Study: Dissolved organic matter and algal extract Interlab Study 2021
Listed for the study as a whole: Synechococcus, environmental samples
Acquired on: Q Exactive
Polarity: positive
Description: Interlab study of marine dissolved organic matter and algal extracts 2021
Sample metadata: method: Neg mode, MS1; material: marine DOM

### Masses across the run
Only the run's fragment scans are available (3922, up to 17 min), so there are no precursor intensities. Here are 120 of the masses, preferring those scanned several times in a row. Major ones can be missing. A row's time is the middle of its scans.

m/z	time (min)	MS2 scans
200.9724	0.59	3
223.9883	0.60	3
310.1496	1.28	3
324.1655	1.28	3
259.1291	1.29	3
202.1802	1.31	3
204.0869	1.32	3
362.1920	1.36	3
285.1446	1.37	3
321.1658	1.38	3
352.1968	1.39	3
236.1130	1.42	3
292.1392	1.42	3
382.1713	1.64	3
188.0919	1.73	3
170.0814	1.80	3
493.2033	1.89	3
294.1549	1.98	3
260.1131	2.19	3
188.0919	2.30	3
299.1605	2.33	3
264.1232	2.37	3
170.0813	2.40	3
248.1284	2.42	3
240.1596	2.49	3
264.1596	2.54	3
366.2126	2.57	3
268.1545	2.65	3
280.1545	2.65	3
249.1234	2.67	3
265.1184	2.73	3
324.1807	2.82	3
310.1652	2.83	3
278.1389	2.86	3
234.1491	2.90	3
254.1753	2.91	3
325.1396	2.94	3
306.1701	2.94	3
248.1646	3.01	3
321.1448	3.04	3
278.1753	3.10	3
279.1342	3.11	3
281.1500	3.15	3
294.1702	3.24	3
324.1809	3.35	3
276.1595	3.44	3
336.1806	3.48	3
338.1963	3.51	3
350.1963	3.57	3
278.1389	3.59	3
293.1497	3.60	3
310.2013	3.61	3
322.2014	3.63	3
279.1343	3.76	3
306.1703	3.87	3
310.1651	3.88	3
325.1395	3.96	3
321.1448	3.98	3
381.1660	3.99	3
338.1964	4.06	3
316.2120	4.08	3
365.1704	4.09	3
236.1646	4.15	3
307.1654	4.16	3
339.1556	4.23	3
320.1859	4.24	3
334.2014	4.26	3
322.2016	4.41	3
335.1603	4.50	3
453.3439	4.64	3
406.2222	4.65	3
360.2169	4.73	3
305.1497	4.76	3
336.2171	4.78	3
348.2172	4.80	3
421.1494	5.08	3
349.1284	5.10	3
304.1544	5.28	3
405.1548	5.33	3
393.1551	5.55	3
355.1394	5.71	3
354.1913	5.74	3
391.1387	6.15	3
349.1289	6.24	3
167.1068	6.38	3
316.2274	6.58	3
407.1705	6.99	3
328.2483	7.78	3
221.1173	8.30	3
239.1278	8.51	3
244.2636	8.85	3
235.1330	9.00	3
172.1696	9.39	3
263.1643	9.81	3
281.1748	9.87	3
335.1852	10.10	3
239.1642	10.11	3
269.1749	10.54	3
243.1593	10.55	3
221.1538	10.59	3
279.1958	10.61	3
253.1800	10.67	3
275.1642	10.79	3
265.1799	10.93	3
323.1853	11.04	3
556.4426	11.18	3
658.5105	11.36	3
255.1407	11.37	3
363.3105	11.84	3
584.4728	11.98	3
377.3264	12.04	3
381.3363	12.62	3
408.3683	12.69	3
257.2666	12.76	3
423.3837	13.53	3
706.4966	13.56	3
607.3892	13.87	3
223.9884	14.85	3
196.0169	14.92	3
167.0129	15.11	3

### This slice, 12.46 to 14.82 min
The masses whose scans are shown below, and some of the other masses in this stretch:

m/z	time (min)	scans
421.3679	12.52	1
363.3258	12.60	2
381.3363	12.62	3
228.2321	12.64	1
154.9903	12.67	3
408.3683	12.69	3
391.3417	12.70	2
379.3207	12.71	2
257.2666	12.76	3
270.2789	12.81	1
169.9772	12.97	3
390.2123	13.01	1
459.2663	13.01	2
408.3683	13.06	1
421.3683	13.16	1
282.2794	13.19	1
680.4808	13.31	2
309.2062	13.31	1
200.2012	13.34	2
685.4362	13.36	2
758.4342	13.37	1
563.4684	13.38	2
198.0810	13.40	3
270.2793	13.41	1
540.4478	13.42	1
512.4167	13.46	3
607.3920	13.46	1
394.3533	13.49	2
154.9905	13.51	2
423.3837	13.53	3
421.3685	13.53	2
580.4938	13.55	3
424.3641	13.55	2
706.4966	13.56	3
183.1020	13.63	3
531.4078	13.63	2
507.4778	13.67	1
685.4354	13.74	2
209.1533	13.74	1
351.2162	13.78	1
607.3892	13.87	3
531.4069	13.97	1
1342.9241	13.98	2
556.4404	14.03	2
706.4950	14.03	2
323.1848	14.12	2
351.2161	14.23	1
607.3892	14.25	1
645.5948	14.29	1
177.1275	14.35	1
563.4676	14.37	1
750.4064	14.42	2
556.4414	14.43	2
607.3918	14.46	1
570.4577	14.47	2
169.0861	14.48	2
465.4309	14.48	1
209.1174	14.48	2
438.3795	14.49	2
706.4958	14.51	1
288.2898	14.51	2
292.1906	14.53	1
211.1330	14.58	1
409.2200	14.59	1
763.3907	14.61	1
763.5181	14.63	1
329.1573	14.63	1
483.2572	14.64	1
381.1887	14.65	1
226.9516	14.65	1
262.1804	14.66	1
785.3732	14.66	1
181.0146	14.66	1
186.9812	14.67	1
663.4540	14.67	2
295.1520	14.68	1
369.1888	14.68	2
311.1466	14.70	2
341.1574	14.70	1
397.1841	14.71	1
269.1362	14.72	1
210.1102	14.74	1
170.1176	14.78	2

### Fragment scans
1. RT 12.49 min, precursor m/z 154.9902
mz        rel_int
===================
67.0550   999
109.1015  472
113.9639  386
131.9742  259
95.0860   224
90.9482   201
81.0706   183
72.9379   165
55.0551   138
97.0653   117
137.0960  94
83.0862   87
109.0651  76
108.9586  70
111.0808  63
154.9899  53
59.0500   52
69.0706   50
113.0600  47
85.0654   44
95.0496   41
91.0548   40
Probably not a sample metabolite as such: iron adduct ion, FeC4H7N2O+. Estimated probability 0.94.

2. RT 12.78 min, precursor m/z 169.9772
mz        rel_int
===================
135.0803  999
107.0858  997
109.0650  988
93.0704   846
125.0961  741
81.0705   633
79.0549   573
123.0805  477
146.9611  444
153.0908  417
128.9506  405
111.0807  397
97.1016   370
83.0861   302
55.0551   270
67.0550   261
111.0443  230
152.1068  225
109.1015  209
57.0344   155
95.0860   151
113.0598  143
Formula: undetermined. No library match.

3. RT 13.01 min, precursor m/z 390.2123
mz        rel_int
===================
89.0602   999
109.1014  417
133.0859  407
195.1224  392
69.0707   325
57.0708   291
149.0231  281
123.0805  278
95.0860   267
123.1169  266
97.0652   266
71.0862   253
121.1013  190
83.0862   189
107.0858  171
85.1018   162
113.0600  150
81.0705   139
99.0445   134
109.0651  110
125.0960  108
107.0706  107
Best ion formula, uncertain: C18H32NO8+. Estimated probability 0.78.
Peak assignments: 57.0708 = C4H9+ | 69.0707 = C5H9+ | 71.0862 = C5H11+ | 81.0705 = C6H9+ | 83.0862 = C6H11+ | 85.1018 = C6H13+ | 89.0602 = C4H9O2+ | 95.0860 = C7H11+ | 97.0652 = C6H9O+ | 99.0445 = C5H7O2+ | 107.0706 = C4H11O3+ | 107.0858 = C8H11+ | 109.0651 = C7H9O+ | 109.1014 = C8H13+ | 113.0600 = C6H9O2+ | 123.1169 = C9H15+ | 125.0960 = C8H13O+ | 149.0231 = C8H5O3+ | 195.1224 = C8H19O5+

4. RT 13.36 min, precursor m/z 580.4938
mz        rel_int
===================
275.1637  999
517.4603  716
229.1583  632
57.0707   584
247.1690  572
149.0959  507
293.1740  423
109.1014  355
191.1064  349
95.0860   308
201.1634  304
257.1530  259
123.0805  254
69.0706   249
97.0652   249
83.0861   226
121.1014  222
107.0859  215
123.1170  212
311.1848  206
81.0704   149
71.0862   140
Likely formula C35H62O5 ([M+NH4]+, ion C35H66NO5+). Estimated probability 0.88.
Peak assignments: 57.0707 = C4H9+ | 69.0706 = C5H9+ | 71.0862 = C5H11+ | 81.0704 = C6H9+ | 83.0861 = C6H11+ | 95.0860 = C7H11+ | 97.0652 = C6H9O+ | 107.0859 = C8H11+ | 109.1014 = C8H13+ | 123.1170 = C9H15+ | 149.0959 = C10H13O+ | 191.1064 = C12H15O2+ | 201.1634 = C15H21+

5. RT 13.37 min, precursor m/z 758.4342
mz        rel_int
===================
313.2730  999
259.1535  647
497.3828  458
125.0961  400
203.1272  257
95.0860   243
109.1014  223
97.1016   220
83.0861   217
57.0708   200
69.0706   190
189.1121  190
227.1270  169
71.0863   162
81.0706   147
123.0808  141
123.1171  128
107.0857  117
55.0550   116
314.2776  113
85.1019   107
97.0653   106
Likely formula C35H64O14S ([M+NH4]+, ion C35H68NO14S+). Estimated probability 0.93. Class: Glycerolipids.
Peak assignments: 55.0550 = C4H7+ | 57.0708 = C4H9+ | 69.0706 = C5H9+ | 71.0863 = C5H11+ | 81.0706 = C6H9+ | 83.0861 = C6H11+ | 85.1019 = C6H13+ | 95.0860 = C7H11+ | 97.0653 = C6H9O+ | 97.1016 = C7H13+ | 107.0857 = C8H11+ | 109.1014 = C8H13+ | 123.1171 = C9H15+ | 125.0961 = C8H13O+ | 189.1121 = C9H17O4+ | 497.3828 = C33H53OS+

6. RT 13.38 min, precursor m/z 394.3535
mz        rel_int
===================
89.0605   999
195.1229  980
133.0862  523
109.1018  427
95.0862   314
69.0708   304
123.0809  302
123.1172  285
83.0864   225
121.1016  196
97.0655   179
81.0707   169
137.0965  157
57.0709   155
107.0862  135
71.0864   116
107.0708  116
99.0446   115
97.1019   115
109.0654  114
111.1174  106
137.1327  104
Likely formula C21H44O5 ([M+NH4]+, ion C21H48NO5+). Estimated probability 0.90. Class: Organooxygen compounds. This scan alone may not settle the call.
Peak assignments: 57.0709 = C4H9+ | 69.0708 = C5H9+ | 71.0864 = C5H11+ | 81.0707 = C6H9+ | 83.0864 = C6H11+ | 95.0862 = C7H11+ | 97.0655 = C6H9O+ | 97.1019 = C7H13+ | 99.0446 = C5H7O2+ | 107.0708 = C4H11O3+ | 107.0862 = C8H11+ | 109.0654 = C7H9O+ | 109.1018 = C8H13+ | 111.1174 = C8H15+ | 123.1172 = C9H15+ | 137.0965 = C9H13O+ | 137.1327 = C10H17+ | 195.1229 = C8H19O5+
Structure candidates for C21H44O5 [M+NH4]+, most likely first: 2-[2-[2-(2-tridecoxyethoxy)ethoxy]ethoxy]ethanol, CCCCCCCCCCCCCOCCOCCOCCOCCO 0.12 | 2-[2-[2-(2-tridecan-7-yloxyethoxy)ethoxy]ethoxy]ethanol, CCCCCCC(CCCCCC)OCCOCCOCCOCCO 0.06 | CCCCCCCCCCCC(C)OCCOCCOCCOCCO (in silico) 0.04 | something else 0.78

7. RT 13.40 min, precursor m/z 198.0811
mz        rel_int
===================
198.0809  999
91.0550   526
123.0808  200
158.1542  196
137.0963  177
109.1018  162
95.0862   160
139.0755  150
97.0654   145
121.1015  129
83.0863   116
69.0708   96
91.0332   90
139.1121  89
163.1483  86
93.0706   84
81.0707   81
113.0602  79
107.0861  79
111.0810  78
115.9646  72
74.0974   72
Best ion formula, uncertain: C7H12N5S+. This scan alone may not settle the call.

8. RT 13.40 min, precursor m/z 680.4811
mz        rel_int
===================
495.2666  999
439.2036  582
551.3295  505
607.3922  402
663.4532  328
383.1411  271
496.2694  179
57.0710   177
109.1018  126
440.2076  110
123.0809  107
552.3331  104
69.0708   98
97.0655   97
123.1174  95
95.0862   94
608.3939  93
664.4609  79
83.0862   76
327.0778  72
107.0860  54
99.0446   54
[M+NH4]+ of C42H63O4P, probably Tris(2,4-di-tert-butylphenyl)phosphate, CC(C)(C)c1ccc(OP(=O)(Oc2ccc(C(C)(C)C)cc2C(C)(C)C)Oc2ccc(C(C)(C)C)cc2C(C)(C)C)c(C(C)(C)C)c1. Estimated probability 0.83. Class: Organic phosphoric acids and derivatives.
Peak assignments: 57.0710 = C4H9+ from *C(C)(C)C | 69.0708 = C5H9+ | 83.0862 = C6H11+ | 95.0862 = C7H11+ | 97.0655 = C6H9O+ | 107.0860 = C8H11+ | 109.1018 = C8H13+ | 123.1174 = C9H15+ | 383.1411 = C22H24O4P+ | 439.2036 = C26H32O4P+ | 495.2666 = C30H40O4P+ | 551.3295 = C34H48O4P+ | 607.3922 = C38H56O4P+ loss of C4H11N
Structure candidates for C42H63O4P [M+NH4]+, most likely first: Tris(2,4-di-tert-butylphenyl)phosphate, CC(C)(C)c1ccc(OP(=O)(Oc2ccc(C(C)(C)C)cc2C(C)(C)C)Oc2ccc(C(C)(C)C)cc2C(C)(C)C)c(C(C)(C)C)c1 0.83 | something else 0.17

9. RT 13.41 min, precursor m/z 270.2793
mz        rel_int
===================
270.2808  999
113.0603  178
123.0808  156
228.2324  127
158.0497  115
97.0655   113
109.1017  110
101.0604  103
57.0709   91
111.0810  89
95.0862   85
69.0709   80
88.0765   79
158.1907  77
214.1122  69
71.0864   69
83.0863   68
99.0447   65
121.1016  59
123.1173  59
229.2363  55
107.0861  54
Likely formula C17H35NO ([M+H]+, ion C17H36NO+). Estimated probability 0.72.
Peak assignments: 57.0709 = C4H9+ | 69.0709 = C5H9+ | 71.0864 = C5H11+ | 83.0863 = C6H11+ | 88.0765 = C4H10NO+ | 95.0862 = C7H11+ | 97.0655 = C6H9O+ | 107.0861 = C8H11+ | 109.1017 = C8H13+ | 111.0810 = C7H11O+ | 123.1173 = C9H15+ | 158.1907 = C10H24N+ | 228.2324 = C14H30NO+ loss of C3H6 | 270.2808 = precursor

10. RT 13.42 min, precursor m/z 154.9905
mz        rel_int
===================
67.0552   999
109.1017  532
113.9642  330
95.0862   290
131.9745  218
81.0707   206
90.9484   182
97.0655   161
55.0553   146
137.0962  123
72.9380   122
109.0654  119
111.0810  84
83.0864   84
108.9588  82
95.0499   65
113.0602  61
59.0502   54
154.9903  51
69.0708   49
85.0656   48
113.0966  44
Probably not a sample metabolite as such: iron adduct ion, FeC4H7N2O+. Estimated probability 0.95.

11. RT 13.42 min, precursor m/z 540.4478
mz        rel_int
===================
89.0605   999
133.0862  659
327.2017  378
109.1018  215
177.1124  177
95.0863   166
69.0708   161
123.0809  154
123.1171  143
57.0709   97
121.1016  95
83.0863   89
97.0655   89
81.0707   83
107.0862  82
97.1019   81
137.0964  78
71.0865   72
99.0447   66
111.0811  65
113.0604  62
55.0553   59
Small ions: 137.0964 C9H13O+, 123.1171 C9H15+, 113.0604 C6H9O2+, 111.0811 C7H11O+, 109.1018 C8H13+, 107.0862 C8H11+, 99.0447 C5H7O2+, 97.1019 C7H13+, 97.0655 C6H9O+, 95.0863 C7H11+, 89.0605 C4H9O2+, 83.0863 C6H11+, 81.0707 C6H9+. Commonly read as 89.0605 (polyethylene glycol unit), though other structures fit. Formula: undetermined. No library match.

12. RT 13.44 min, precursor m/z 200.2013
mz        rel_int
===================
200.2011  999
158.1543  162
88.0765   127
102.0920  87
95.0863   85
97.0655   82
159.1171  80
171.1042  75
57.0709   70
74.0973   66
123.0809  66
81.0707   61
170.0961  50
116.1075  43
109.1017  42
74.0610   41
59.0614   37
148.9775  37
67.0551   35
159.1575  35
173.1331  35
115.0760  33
Likely formula C12H25NO ([M+H]+, ion C12H26NO+). Estimated probability 0.79.
Peak assignments: 57.0709 = C4H9+ | 67.0551 = C5H7+ | 74.0610 = C3H8NO+ | 74.0973 = C4H12N+ | 81.0707 = C6H9+ | 88.0765 = C4H10NO+ | 95.0863 = C7H11+ | 97.0655 = C6H9O+ | 102.0920 = C5H12NO+ loss of C7H14 | 109.1017 = C8H13+ | 116.1075 = C6H14NO+ loss of C6H12 | 158.1543 = C9H20NO+ loss of C3H6 | 200.2011 = precursor

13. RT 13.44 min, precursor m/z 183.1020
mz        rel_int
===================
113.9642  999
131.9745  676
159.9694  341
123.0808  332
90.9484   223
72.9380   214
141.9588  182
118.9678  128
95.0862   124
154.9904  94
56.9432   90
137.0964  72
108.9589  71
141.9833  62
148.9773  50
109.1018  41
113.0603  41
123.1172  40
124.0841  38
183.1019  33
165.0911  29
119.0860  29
Composition C10H15O3+; not identified further. This scan alone may not settle the call. Much of the strong signal is not assigned to this ion.

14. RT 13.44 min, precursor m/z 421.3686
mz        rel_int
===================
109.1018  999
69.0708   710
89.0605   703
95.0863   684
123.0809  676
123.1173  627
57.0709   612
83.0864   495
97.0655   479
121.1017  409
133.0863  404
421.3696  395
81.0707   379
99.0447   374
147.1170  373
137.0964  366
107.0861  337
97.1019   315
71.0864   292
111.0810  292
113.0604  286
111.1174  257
Likely formula C27H48O3 ([M+H]+, ion C27H49O3+). Estimated probability 0.75.
Peak assignments: 57.0709 = C4H9+ | 69.0708 = C5H9+ | 71.0864 = C5H11+ | 81.0707 = C6H9+ | 83.0864 = C6H11+ | 95.0863 = C7H11+ | 97.0655 = C6H9O+ | 97.1019 = C7H13+ | 99.0447 = C5H7O2+ | 107.0861 = C8H11+ | 109.1018 = C8H13+ | 111.0810 = C7H11O+ | 111.1174 = C8H15+ | 113.0604 = C6H9O2+ | 123.1173 = C9H15+ | 137.0964 = C9H13O+ | 147.1170 = C11H15+ | 421.3696 = precursor

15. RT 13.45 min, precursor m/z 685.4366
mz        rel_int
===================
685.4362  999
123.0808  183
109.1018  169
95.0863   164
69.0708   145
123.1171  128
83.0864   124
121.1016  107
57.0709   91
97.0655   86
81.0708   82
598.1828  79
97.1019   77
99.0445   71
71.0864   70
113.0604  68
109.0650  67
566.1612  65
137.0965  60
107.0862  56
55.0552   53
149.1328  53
[M+Na]+ of C42H63O4P, probably Tris(2,4-di-tert-butylphenyl)phosphate, CC(C)(C)c1ccc(OP(=O)(Oc2ccc(C(C)(C)C)cc2C(C)(C)C)Oc2ccc(C(C)(C)C)cc2C(C)(C)C)c(C(C)(C)C)c1. Estimated probability 0.78. Class: Organic phosphoric acids and derivatives. Another ion of the same compound would help confirm this.
Peak assignments: 55.0552 = C4H7+ | 57.0709 = C4H9+ from *C(C)(C)C | 69.0708 = C5H9+ | 71.0864 = C5H11+ | 81.0708 = C6H9+ | 83.0864 = C6H11+ | 95.0863 = C7H11+ | 97.0655 = C6H9O+ | 97.1019 = C7H13+ | 107.0862 = C8H11+ | 109.0650 = C7H9O+ | 109.1018 = C8H13+ | 123.1171 = C9H15+ | 137.0965 = C9H13O+ | 149.1328 = C11H17+ | 685.4362 = precursor

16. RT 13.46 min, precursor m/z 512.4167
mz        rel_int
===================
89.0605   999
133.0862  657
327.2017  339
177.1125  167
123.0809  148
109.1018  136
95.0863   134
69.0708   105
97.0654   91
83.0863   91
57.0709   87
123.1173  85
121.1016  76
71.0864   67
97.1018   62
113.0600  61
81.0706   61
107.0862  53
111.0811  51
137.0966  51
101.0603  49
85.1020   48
Best ion formula, uncertain: C26H58NO8+. Estimated probability 0.57.
Peak assignments: 57.0709 = C4H9+ | 69.0708 = C5H9+ | 71.0864 = C5H11+ | 81.0706 = C6H9+ | 83.0863 = C6H11+ | 85.1020 = C6H13+ | 89.0605 = C4H9O2+ | 95.0863 = C7H11+ | 97.0654 = C6H9O+ | 97.1018 = C7H13+ | 101.0603 = C5H9O2+ | 107.0862 = C8H11+ | 109.1018 = C8H13+ | 111.0811 = C7H11O+ | 113.0600 = C6H9O2+ | 123.1173 = C9H15+ | 137.0966 = C9H13O+ | 177.1125 = C8H17O4+ | 327.2017 = C14H31O8+
Structure candidates for C26H54O8 [M+NH4]+, most likely first: Dodecylheptaglycol, CCCCCCCCCCCCOCCOCCOCCOCCOCCOCCOCCO 0.29 | something else 0.71

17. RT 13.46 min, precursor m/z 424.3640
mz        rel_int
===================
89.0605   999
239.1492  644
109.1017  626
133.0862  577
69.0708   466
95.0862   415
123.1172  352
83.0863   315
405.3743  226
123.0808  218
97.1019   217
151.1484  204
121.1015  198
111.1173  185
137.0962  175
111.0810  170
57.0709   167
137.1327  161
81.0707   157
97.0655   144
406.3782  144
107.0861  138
Tentatively Laureth-5, CCCCCCCCCCCCOCCOCCOCCOCCOCCO or a related isomer (C22H46O6, [M+NH4]+). This scan alone may not settle the call. Estimated probability 0.59.
Peak assignments: 57.0709 = C4H9+ | 69.0708 = C5H9+ | 81.0707 = C6H9+ | 83.0863 = C6H11+ | 95.0862 = C7H11+ | 97.0655 = C6H9O+ | 97.1019 = C7H13+ | 107.0861 = C8H11+ | 109.1017 = C8H13+ | 111.0810 = C7H11O+ | 111.1173 = C8H15+ | 123.1172 = C9H15+ | 137.0962 = C9H13O+ | 137.1327 = C10H17+ | 151.1484 = C11H19+ | 239.1492 = C10H23O6+

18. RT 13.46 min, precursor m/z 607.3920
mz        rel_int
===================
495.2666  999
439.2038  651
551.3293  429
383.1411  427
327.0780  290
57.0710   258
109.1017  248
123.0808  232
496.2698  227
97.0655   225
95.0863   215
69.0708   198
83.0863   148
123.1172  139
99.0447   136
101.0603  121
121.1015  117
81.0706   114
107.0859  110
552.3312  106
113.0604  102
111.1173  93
Losses from the precursor: C4H8 to 551.3293. Small ions: 123.1172 C9H15+, 113.0604 C6H9O2+, 111.1173 C8H15+, 109.1017 C8H13+, 107.0859 C8H11+, 101.0603 C5H9O2+, 99.0447 C5H7O2+, 97.0655 C6H9O+, 95.0863 C7H11+, 83.0863 C6H11+, 81.0706 C6H9+. Tentative formulas, best first: C38H56O4P+, score 0.15. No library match.

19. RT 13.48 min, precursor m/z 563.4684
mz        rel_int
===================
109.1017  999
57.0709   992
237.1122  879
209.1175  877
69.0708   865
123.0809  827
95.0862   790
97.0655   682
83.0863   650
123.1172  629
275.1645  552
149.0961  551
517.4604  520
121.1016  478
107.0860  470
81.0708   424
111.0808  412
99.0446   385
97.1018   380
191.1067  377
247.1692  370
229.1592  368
Small ions: 149.0961 C10H13O+, 123.1172 C9H15+, 111.0808 C7H11O+, 109.1017 C8H13+, 107.0860 C8H11+, 99.0446 C5H7O2+, 97.1018 C7H13+, 97.0655 C6H9O+, 95.0862 C7H11+, 83.0863 C6H11+. Formula: undetermined. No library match.

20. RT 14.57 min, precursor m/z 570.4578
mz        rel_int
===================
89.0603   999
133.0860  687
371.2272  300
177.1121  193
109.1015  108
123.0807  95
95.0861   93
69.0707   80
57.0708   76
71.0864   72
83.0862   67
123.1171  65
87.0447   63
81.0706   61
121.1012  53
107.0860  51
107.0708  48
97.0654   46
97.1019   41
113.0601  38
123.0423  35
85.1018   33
Likely formula C29H60O9 ([M+NH4]+, ion C29H64NO9+). Estimated probability 0.91. Class: Organooxygen compounds.
Peak assignments: 57.0708 = C4H9+ | 69.0707 = C5H9+ | 71.0864 = C5H11+ | 81.0706 = C6H9+ | 83.0862 = C6H11+ | 87.0447 = C4H7O2+ | 89.0603 = C4H9O2+ | 95.0861 = C7H11+ | 97.0654 = C6H9O+ | 97.1019 = C7H13+ | 107.0708 = C4H11O3+ | 107.0860 = C8H11+ | 109.1015 = C8H13+ | 123.1171 = C9H15+ | 177.1121 = C8H17O4+
Structure candidates for C29H60O9 [M+NH4]+, most likely first: CCCCCCCCCCCC(C)OCCOCCOCCOCCOCCOCCOCCOCCO 0.26 | CCCCCCCCCCCCCOCCOCCOCCOCCOCCOCCOCCOCCO 0.14 | CCCCCCCCCCC(CC)OCCOCCOCCOCCOCCOCCOCCOCCO (in silico) 0.04 | CCCCCCC(CCCCCC)OCCOCCOCCOCCOCCOCCOCCOCCO (in silico) 0.03 | something else 0.53

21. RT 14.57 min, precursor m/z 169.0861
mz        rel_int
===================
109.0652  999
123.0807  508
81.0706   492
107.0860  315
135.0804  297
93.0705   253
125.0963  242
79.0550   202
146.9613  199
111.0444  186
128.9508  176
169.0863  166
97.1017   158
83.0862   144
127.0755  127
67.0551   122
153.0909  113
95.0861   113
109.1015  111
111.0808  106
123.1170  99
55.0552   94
Composition C9H13O3+; not identified further. Estimated probability 0.99.
Peak assignments: 55.0552 = C4H7+ | 67.0551 = C5H7+ | 79.0550 = C6H7+ loss of C3H6O3 | 81.0706 = C6H9+ loss of C3H4O3 | 83.0862 = C6H11+ loss of C3H2O3 | 93.0705 = C7H9+ loss of C2H4O3 | 95.0861 = C7H11+ loss of C2H2O3 | 97.1017 = C7H13+ loss of C2O3 | 107.0860 = C8H11+ loss of CH2O3 | 109.0652 = C7H9O+ loss of C2H4O2 | 111.0444 = C6H7O2+ loss of C3H6O | 111.0808 = C7H11O+ loss of C2H2O2 | 125.0963 = C8H13O+ loss of CO2 | 127.0755 = C7H11O2+ loss of C2H2O | 169.0863 = precursor

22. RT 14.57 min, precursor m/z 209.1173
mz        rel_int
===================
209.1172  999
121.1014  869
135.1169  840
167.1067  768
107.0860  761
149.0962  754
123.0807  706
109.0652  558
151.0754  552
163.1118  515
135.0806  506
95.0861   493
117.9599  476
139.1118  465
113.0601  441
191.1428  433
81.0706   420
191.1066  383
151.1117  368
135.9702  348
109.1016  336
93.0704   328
Composition C12H17O3+; not identified further. Estimated probability 1.00.
Peak assignments: 81.0706 = C6H9+ | 93.0704 = C7H9+ | 95.0861 = C7H11+ | 107.0860 = C8H11+ | 109.0652 = C7H9O+ | 109.1016 = C8H13+ | 113.0601 = C6H9O2+ loss of C6H8O | 135.0806 = C9H11O+ loss of C3H6O2 | 135.1169 = C10H15+ loss of C2H2O3 | 139.1118 = C9H15O+ loss of C3H2O2 | 149.0962 = C10H13O+ loss of C2H4O2 | 151.0754 = C9H11O2+ loss of C3H6O | 151.1117 = C10H15O+ loss of C2H2O2 | 163.1118 = C11H15O+ loss of CH2O2 | 167.1067 = C10H15O2+ loss of C2H2O | 191.1066 = C12H15O2+ loss of H2O | 209.1172 = precursor

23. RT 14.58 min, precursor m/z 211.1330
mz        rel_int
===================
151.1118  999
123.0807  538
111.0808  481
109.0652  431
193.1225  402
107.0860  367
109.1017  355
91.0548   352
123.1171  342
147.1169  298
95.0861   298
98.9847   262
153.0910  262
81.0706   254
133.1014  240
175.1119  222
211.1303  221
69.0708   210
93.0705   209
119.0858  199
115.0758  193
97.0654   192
Likely formula C12H18O3 ([M+H]+, ion C12H19O3+). Estimated probability 0.85.
Peak assignments: 69.0708 = C5H9+ | 81.0706 = C6H9+ | 91.0548 = C7H7+ | 93.0705 = C7H9+ | 95.0861 = C7H11+ | 97.0654 = C6H9O+ | 107.0860 = C8H11+ | 109.0652 = C7H9O+ | 109.1017 = C8H13+ | 111.0808 = C7H11O+ | 115.0758 = C6H11O2+ loss of C6H8O | 119.0858 = C9H11+ loss of C3H8O3 | 123.1171 = C9H15+ loss of C3H4O3 | 147.1169 = C11H15+ loss of CH2O2 + H2O | 151.1118 = C10H15O+ loss of C2H4O2 | 153.0910 = C9H13O2+ loss of C3H6O | 175.1119 = C12H15O+ loss of 2 H2O | 193.1225 = C12H17O2+ loss of H2O
Structure candidates for C12H18O3 [M+H]+, most likely first: Jasmonic acid, CCC=CCC1C(=O)CCC1CC(=O)O 0.12 | something else 0.88

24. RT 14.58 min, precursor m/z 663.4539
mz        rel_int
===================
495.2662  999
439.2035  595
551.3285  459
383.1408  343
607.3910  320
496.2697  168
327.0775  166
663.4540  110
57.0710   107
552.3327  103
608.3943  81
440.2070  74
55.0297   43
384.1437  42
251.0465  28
[M+H]+ of Tris(2,4-di-tert-butylphenyl)phosphate (C42H63O4P); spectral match. CC(C)(C)c1ccc(OP(=O)(Oc2ccc(C(C)(C)C)cc2C(C)(C)C)Oc2ccc(C(C)(C)C)cc2C(C)(C)C)c(C(C)(C)C)c1 No standard was run, so an isomer is possible. (Organic acids and derivatives / Organic phosphoric acids and derivatives).
Peak assignments: 383.1408 = C22H24O4P+ | 439.2035 = C26H32O4P+ | 495.2662 = C30H40O4P+ | 551.3285 = C34H48O4P+ | 607.3910 = C38H56O4P+ loss of C4H8 | 663.4540 = precursor

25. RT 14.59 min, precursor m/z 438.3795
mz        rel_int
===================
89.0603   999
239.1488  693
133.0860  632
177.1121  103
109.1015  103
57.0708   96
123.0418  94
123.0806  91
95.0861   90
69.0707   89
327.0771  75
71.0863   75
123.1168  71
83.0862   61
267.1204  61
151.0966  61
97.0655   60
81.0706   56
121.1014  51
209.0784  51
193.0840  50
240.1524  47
Likely formula C23H48O6 ([M+NH4]+, ion C23H52NO6+). Estimated probability 0.95. Class: Organooxygen compounds.
Peak assignments: 57.0708 = C4H9+ | 69.0707 = C5H9+ | 71.0863 = C5H11+ | 81.0706 = C6H9+ | 83.0862 = C6H11+ | 95.0861 = C7H11+ | 97.0655 = C6H9O+ | 109.1015 = C8H13+ | 123.1168 = C9H15+ | 151.0966 = C6H15O4+ | 239.1488 = C10H23O6+
Structure candidates for C23H48O6 [M+NH4]+, most likely first: 2-[2-[2-[2-(2-tridecoxyethoxy)ethoxy]ethoxy]ethoxy]ethanol, CCCCCCCCCCCCCOCCOCCOCCOCCOCCO 0.22 | CCCCCCCCCCCC(C)OCCOCCOCCOCCOCCO (in silico) 0.05 | something else 0.73

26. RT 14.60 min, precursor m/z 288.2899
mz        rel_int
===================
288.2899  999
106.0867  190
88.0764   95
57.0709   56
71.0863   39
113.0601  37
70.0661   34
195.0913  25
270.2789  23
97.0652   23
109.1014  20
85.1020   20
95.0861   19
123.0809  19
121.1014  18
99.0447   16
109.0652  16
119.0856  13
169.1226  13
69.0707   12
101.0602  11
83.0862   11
Composition C17H38NO2+; not identified further. Estimated probability 1.00.
Peak assignments: 57.0709 = C4H9+ | 69.0707 = C5H9+ | 71.0863 = C5H11+ | 83.0862 = C6H11+ | 85.1020 = C6H13+ | 95.0861 = C7H11+ | 97.0652 = C6H9O+ | 101.0602 = C5H9O2+ | 109.1014 = C8H13+ | 288.2899 = precursor

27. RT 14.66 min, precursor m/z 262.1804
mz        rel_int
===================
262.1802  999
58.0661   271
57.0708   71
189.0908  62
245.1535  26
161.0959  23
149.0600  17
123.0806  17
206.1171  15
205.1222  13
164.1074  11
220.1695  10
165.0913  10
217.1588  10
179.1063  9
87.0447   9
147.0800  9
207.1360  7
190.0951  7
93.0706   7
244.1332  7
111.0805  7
Composition C16H24NO2+; not identified further. Estimated probability 1.00.
Peak assignments: 57.0708 = C4H9+ | 58.0661 = C3H8N+ | 149.0600 = C9H9O2+ | 161.0959 = C11H13O+ | 189.0908 = C12H13O2+ loss of C4H11N | 205.1222 = C13H17O2+ loss of C3H7N | 245.1535 = C16H21O2+ loss of NH3 | 262.1802 = precursor

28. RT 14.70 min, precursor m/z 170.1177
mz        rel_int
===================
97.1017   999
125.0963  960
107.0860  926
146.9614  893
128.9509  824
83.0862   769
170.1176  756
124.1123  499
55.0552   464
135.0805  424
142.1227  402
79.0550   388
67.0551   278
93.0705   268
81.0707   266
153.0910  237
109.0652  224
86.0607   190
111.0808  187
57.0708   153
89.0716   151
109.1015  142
Composition C9H16NO2+; not identified further. Estimated probability 0.99.
Peak assignments: 55.0552 = C4H7+ | 57.0708 = C4H9+ | 67.0551 = C5H7+ | 79.0550 = C6H7+ loss of C3H9NO2 | 81.0707 = C6H9+ loss of C3H7NO2 | 83.0862 = C6H11+ loss of C3H5NO2 | 86.0607 = C4H8NO+ loss of C5H8O | 93.0705 = C7H9+ loss of C2H7NO2 | 97.1017 = C7H13+ loss of C2H3NO2 | 107.0860 = C8H11+ loss of CH5NO2 | 109.0652 = C7H9O+ loss of C2H7NO | 109.1015 = C8H13+ loss of CH3NO2 | 111.0808 = C7H11O+ loss of C2H5NO | 124.1123 = C8H14N+ loss of CH2O2 | 125.0963 = C8H13O+ loss of CH3NO | 135.0805 = C9H11O+ loss of H2O + NH3 | 142.1227 = C8H16NO+ loss of CO | 153.0910 = C9H13O2+ loss of NH3 | 170.1176 = precursor

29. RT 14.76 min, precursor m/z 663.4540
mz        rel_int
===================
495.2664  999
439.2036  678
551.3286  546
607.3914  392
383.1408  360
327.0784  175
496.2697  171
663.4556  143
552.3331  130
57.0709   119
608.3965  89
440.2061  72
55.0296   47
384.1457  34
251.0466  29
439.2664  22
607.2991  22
Neutral formula C42H63O4P ([M+H]+); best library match Tris(2,4-di-tert-butylphenyl)phosphate, SMILES CC(C)(C)c1ccc(OP(=O)(Oc2ccc(C(C)(C)C)cc2C(C)(C)C)Oc2ccc(C(C)(C)C)cc2C(C)(C)C)c(C(C)(C)C)c1. (Organic phosphoric acids and derivatives).
Peak assignments: 327.0784 = C18H16O4P+ | 383.1408 = C22H24O4P+ | 439.2036 = C26H32O4P+ | 495.2664 = C30H40O4P+ | 551.3286 = C34H48O4P+ | 607.3914 = C38H56O4P+ loss of C4H8 | 663.4556 = precursor

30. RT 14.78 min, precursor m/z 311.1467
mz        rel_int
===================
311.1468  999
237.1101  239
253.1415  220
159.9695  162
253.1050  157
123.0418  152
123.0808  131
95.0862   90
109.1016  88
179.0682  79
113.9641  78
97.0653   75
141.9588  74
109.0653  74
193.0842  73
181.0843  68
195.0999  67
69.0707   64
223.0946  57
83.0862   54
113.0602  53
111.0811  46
Likely formula C14H24O6 ([M+Na]+, ion C14H24NaO6+). Estimated probability 0.91.
Peak assignments: 69.0707 = C5H9+ | 83.0862 = C6H11+ | 95.0862 = C7H11+ | 97.0653 = C6H9O+ | 109.0653 = C7H9O+ | 109.1016 = C8H13+ | 111.0811 = C7H11O+ | 113.0602 = C6H9O2+ | 123.0418 = C5H8NaO2+ | 179.0682 = C8H12NaO3+ | 181.0843 = C8H14NaO3+ | 193.0842 = C9H14NaO3+ | 195.0999 = C9H16NaO3+ | 223.0946 = C10H16NaO4+ loss of C4H8O2 | 237.1101 = C11H18NaO4+ loss of C3H6O2 | 253.1050 = C11H18NaO5+ loss of C3H6O | 253.1415 = C12H22NaO4+ loss of C2H2O2 | 311.1468 = precursor

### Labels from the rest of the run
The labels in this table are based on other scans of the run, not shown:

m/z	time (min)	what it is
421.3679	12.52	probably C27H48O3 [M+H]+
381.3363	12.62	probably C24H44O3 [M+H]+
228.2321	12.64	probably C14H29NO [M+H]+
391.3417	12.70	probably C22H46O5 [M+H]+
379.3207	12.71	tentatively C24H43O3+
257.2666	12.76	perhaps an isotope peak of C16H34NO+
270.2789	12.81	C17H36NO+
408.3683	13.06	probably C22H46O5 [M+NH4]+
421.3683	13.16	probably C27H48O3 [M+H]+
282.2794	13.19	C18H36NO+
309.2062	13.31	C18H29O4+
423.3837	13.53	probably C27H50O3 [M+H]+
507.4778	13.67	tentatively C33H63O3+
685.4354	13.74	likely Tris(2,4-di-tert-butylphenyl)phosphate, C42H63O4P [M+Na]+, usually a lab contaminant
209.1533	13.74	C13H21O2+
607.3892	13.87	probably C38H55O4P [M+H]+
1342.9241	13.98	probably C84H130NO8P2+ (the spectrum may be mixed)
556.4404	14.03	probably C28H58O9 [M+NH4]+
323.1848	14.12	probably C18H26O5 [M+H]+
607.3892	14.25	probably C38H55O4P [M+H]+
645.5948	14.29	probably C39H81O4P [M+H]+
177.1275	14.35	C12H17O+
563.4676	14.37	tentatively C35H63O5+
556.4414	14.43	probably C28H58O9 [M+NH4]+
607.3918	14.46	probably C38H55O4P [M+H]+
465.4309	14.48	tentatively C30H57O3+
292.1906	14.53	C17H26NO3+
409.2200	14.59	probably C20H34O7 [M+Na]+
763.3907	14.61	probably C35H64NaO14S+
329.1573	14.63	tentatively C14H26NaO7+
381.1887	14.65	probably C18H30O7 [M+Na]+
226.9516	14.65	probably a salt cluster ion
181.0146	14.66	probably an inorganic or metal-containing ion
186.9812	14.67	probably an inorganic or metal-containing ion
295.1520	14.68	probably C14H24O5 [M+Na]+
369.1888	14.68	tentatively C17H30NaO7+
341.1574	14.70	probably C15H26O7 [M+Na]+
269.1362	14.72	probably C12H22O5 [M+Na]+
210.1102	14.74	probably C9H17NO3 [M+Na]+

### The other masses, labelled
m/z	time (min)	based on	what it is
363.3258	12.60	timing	probably [M+H-H2O]+ of the molecule that gives 381.3363 (C24H44O3)
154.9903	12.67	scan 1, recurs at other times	probably an iron adduct ion (perhaps background, or a peak's tail)
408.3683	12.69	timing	probably [M+NH4]+ of the molecule that gives 391.3417 (C22H46O5)
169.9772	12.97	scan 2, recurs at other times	no label (perhaps background, or a peak's tail)
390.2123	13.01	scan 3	tentatively C18H32NO8+
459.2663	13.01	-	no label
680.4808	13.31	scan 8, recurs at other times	likely Tris(2,4-di-tert-butylphenyl)phosphate, C42H63O4P [M+NH4]+, usually a lab contaminant (perhaps background, or a peak's tail)
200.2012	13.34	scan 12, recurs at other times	probably C12H25NO [M+H]+ (perhaps background, or a peak's tail)
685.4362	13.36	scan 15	likely Tris(2,4-di-tert-butylphenyl)phosphate, C42H63O4P [M+Na]+, usually a lab contaminant
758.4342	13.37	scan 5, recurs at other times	probably C35H64O14S [M+NH4]+ (perhaps background, or a peak's tail)
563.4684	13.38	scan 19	no label
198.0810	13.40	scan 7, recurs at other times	tentatively C7H12N5S+ (perhaps background, or a peak's tail)
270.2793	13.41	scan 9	probably C17H35NO [M+H]+
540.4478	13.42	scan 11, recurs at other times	no label (perhaps background, or a peak's tail)
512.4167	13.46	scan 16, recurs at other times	tentatively C26H58NO8+ (perhaps background, or a peak's tail)
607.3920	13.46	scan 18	no label
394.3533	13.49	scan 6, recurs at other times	probably C21H44O5 [M+NH4]+ (perhaps background, or a peak's tail)
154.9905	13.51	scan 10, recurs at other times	probably an iron adduct ion (perhaps background, or a peak's tail)
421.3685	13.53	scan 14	probably C27H48O3 [M+H]+
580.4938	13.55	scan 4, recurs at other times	probably C35H62O5 [M+NH4]+ (perhaps background, or a peak's tail)
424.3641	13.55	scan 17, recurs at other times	tentatively Laureth-5 or an isomer, C22H46O6 [M+NH4]+, usually a lab contaminant (perhaps background, or a peak's tail)
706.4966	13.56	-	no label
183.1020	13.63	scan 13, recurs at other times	probably C10H15O3+ (the spectrum may be mixed) (perhaps background, or a peak's tail)
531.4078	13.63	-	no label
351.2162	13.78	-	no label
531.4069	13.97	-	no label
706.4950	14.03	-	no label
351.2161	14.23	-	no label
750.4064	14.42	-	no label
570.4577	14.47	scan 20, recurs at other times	probably C29H60O9 [M+NH4]+ (perhaps background, or a peak's tail)
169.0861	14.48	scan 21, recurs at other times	C9H13O3+ (perhaps background, or a peak's tail)
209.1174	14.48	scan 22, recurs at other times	C12H17O3+ (perhaps background, or a peak's tail)
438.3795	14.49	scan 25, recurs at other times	probably C23H48O6 [M+NH4]+ (perhaps background, or a peak's tail)
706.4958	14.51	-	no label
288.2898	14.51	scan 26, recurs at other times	C17H38NO2+ (perhaps background, or a peak's tail)
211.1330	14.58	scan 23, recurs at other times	probably C12H18O3 [M+H]+ (perhaps background, or a peak's tail)
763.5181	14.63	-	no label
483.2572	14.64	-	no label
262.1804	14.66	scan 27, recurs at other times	C16H24NO2+ (perhaps background, or a peak's tail)
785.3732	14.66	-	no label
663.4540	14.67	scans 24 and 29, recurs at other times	putatively Tris(2,4-di-tert-butylphenyl)phosphate, C42H63O4P [M+H]+, usually a lab contaminant (perhaps background, or a peak's tail)
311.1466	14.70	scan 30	probably C14H24O6 [M+Na]+
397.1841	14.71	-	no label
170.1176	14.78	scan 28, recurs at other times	C9H16NO2+ (perhaps background, or a peak's tail)

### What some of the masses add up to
- At 12.62 min, 2 masses probably come from one molecule, C24H44O3: 381.3363 [M+H]+ and 363.3258 [M+H-H2O]+.
- At 12.70 min, 2 masses probably come from one molecule, C22H46O5: 391.3417 [M+H]+ and 408.3683 [M+NH4]+.